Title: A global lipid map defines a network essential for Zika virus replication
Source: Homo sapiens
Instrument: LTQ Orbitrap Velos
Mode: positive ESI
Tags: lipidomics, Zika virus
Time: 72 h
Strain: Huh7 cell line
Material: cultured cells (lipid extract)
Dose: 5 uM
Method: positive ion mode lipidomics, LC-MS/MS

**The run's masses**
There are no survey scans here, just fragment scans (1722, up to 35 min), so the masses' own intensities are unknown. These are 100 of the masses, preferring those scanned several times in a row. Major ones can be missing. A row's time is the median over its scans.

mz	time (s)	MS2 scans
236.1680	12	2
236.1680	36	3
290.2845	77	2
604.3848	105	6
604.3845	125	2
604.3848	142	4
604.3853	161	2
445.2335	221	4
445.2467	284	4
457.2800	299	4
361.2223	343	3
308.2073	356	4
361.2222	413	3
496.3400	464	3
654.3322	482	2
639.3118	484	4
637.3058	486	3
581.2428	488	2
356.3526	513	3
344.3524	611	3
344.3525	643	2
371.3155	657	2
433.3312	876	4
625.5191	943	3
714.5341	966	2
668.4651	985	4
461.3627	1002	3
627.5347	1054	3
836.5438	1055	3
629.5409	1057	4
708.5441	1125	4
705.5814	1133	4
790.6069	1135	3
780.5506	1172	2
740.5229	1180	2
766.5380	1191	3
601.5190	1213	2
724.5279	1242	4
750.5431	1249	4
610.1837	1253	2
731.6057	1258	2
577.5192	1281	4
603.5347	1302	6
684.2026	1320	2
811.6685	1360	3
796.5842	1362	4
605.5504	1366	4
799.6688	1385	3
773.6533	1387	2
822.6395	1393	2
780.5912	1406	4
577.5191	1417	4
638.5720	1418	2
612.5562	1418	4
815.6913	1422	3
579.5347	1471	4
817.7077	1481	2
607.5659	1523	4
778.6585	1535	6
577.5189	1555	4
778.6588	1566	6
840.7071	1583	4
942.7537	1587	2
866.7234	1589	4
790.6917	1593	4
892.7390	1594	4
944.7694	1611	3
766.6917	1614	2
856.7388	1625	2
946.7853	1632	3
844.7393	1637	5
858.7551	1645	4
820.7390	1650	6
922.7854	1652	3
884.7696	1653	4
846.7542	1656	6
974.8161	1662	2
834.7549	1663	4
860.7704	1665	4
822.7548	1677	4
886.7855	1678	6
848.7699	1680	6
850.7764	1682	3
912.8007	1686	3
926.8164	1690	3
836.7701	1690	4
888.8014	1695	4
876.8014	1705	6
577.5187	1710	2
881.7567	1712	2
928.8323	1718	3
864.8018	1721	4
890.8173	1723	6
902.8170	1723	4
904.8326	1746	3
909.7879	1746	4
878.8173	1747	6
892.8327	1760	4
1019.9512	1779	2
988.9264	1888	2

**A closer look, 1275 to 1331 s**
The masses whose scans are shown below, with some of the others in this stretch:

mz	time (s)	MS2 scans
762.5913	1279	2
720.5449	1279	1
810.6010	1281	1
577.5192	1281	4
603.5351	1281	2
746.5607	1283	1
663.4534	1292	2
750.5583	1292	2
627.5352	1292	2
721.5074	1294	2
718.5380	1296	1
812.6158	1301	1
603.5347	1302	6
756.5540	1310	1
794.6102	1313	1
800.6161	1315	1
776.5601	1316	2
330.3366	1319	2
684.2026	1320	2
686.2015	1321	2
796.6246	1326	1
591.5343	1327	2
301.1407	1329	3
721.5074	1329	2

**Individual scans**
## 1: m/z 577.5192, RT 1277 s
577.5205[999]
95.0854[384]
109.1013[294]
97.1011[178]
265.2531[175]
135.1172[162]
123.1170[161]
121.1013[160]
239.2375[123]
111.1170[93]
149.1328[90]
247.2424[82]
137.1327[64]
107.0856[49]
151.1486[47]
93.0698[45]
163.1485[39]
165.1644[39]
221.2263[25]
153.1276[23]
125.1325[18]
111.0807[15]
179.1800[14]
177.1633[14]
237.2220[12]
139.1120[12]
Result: Ion formula C37H69O4+; adduct and structure open. Estimated probability 1.00. Class: Glycerolipids.

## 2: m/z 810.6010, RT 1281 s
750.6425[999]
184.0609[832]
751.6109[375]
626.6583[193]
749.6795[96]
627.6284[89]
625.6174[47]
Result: Ion formula C46H85NO8P+; adduct and structure open.

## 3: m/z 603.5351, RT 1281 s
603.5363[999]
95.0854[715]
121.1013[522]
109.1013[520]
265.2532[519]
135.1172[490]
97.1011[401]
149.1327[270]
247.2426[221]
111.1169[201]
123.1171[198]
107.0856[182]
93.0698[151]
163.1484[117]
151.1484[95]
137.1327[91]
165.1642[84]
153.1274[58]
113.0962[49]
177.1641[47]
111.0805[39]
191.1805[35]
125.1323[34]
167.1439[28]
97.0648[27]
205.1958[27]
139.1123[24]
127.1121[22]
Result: Likely formula C39H72O5 ([M+H-H2O]+, ion C39H71O4+). Estimated probability 0.96. Class: Glycerolipids.

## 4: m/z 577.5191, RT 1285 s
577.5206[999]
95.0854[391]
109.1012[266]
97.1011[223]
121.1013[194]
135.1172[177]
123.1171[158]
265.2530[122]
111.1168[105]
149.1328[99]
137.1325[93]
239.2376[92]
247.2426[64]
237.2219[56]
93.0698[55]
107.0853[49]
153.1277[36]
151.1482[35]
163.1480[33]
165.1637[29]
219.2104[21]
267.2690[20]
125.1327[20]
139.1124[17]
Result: Ion formula C37H69O4+; adduct and structure open. Estimated probability 1.00. Class: Glycerolipids.

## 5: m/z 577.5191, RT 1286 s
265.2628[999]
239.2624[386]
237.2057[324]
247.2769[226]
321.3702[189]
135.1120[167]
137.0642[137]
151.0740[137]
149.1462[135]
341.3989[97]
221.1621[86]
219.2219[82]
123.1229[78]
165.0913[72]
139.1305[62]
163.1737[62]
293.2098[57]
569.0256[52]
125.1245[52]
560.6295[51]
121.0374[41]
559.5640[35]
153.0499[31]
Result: Ion formula C37H69O4+; adduct and structure open. A better scan would help confirm this. Much of the strong signal is not assigned to this ion.

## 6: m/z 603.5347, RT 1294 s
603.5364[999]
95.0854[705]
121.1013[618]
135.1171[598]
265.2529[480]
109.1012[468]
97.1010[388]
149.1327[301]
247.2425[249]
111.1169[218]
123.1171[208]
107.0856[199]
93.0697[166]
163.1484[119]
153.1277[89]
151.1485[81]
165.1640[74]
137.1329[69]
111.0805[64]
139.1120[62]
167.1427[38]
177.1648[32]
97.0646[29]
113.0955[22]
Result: Likely formula C39H72O5 ([M+H-H2O]+, ion C39H71O4+). Estimated probability 0.96. Class: Glycerolipids.

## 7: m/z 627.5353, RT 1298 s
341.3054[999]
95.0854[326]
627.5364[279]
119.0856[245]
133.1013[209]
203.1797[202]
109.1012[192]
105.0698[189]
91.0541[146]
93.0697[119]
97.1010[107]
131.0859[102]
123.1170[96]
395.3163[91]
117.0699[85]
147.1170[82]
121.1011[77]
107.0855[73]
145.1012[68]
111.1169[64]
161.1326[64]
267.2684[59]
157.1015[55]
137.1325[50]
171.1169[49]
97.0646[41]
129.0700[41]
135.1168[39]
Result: Likely formula C41H72O5 ([M+H-H2O]+, ion C41H71O4+). Estimated probability 0.95.

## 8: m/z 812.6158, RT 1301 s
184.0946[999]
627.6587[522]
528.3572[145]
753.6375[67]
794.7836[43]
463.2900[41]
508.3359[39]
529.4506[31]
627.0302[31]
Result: Ion formula C46H87NO8P+; adduct and structure open. A better scan would help confirm this.

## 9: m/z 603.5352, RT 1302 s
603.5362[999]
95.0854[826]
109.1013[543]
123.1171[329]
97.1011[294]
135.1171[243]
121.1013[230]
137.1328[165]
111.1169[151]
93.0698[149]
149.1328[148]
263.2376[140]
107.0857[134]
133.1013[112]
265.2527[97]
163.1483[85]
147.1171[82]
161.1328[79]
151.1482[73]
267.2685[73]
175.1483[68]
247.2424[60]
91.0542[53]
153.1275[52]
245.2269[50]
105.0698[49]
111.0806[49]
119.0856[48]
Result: Likely formula C39H72O5 ([M+H-H2O]+, ion C39H71O4+). Estimated probability 0.92. Class: Glycerolipids.

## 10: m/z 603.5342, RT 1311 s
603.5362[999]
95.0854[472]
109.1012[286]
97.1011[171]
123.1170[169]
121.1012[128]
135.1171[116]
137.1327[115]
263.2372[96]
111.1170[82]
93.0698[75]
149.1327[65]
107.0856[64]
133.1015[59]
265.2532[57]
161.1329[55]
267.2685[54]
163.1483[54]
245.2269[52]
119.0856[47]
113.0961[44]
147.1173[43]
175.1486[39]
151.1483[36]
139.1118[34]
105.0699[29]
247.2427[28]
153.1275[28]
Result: Likely formula C39H72O5 ([M+H-H2O]+, ion C39H71O4+). Estimated probability 0.92. Class: Glycerolipids.

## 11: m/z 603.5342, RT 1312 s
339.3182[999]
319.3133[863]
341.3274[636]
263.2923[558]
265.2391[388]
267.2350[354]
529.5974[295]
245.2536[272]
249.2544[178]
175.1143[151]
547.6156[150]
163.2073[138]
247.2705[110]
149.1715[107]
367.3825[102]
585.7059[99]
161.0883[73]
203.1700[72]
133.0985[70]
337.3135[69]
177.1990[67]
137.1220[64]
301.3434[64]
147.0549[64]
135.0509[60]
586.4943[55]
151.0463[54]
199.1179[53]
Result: Ion formula C39H71O4+; adduct and structure open. A better scan would help confirm this. Much of the strong signal is not assigned to this ion.

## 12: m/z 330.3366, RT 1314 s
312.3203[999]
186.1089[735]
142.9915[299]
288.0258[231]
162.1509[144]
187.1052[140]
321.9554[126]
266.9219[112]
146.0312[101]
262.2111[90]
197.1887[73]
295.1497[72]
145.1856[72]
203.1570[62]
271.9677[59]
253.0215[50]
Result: Ion formula probably C20H44NO2+.

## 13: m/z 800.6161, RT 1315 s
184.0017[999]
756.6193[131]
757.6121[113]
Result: Precursor loses HNCO to 757.6121. Likely formula C45H86NO8P ([M+H]+, ion C45H87NO8P+). Estimated probability 0.79. Class: Glycerophospholipids.

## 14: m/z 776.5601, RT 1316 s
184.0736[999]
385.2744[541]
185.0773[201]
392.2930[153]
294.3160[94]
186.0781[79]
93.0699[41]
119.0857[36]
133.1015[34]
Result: Ion formula C45H79NO7P+; adduct and structure open. Estimated probability 0.99. Class: Glycerophospholipids.

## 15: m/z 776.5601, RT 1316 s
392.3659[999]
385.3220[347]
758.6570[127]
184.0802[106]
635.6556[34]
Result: Ion formula C45H79NO7P+; adduct and structure open. Estimated probability 0.97. Class: Glycerophospholipids. A better scan would help confirm this.

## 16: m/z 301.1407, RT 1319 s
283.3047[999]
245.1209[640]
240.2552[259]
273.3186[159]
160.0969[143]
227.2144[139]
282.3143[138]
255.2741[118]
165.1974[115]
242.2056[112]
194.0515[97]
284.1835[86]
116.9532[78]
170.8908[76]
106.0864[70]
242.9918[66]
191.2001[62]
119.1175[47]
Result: Small ions: 160.0969 C7H14NO3+, 106.0864 C4H12NO2+.

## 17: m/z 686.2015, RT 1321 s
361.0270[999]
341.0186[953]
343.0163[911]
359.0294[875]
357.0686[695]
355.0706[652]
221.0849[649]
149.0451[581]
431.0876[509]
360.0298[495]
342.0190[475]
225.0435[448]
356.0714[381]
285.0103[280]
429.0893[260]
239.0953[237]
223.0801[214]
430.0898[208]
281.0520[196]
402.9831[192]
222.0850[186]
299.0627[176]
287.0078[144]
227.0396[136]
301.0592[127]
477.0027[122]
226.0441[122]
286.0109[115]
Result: Small ions: 149.0451 C5H9O5+.

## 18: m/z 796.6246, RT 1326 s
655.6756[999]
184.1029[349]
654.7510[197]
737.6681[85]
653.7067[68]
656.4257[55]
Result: Ion formula probably C46H87NO7P+. A better scan would help confirm this. Much of the strong signal is not assigned to this ion.

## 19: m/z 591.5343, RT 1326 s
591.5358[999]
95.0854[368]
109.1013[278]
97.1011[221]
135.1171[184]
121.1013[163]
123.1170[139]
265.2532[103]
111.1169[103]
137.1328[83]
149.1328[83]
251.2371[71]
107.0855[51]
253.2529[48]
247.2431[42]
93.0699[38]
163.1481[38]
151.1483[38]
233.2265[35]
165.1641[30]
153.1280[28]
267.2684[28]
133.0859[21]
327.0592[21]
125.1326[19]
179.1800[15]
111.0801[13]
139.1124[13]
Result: Ion formula C38H71O4+; adduct and structure open. Estimated probability 1.00. Class: Glycerolipids.

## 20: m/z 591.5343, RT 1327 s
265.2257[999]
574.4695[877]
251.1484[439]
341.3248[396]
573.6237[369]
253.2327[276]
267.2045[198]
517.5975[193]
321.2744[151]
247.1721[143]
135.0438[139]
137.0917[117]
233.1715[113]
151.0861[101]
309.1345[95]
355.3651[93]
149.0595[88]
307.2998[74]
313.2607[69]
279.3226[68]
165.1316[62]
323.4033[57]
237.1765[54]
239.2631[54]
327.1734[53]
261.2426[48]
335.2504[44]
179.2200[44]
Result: Ion formula C38H71O4+; adduct and structure open. A better scan would help confirm this. Much of the strong signal is not assigned to this ion.

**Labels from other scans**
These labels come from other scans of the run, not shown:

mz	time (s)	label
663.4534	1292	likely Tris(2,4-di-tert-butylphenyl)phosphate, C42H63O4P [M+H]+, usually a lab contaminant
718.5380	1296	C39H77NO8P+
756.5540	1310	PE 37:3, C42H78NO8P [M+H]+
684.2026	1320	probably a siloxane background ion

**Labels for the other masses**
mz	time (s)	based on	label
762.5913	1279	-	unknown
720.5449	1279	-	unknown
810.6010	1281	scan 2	probably C46H85NO8P+
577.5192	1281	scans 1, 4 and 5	C37H69O4+
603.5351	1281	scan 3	probably C39H72O5 [M+H-H2O]+
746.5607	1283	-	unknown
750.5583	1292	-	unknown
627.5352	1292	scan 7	probably C41H72O5 [M+H-H2O]+
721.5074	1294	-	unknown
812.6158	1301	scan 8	probably C46H87NO8P+
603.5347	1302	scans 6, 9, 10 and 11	probably C39H72O5 [M+H-H2O]+
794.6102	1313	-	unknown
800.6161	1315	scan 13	probably C45H86NO8P [M+H]+
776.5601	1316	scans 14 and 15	C45H79NO7P+
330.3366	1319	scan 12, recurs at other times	tentatively C20H44NO2+ (perhaps background, or a peak's tail)
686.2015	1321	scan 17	unknown
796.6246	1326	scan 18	tentatively C46H87NO7P+ (the spectrum may be mixed)
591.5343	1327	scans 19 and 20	C38H71O4+
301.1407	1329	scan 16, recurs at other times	unknown (perhaps background, or a peak's tail)
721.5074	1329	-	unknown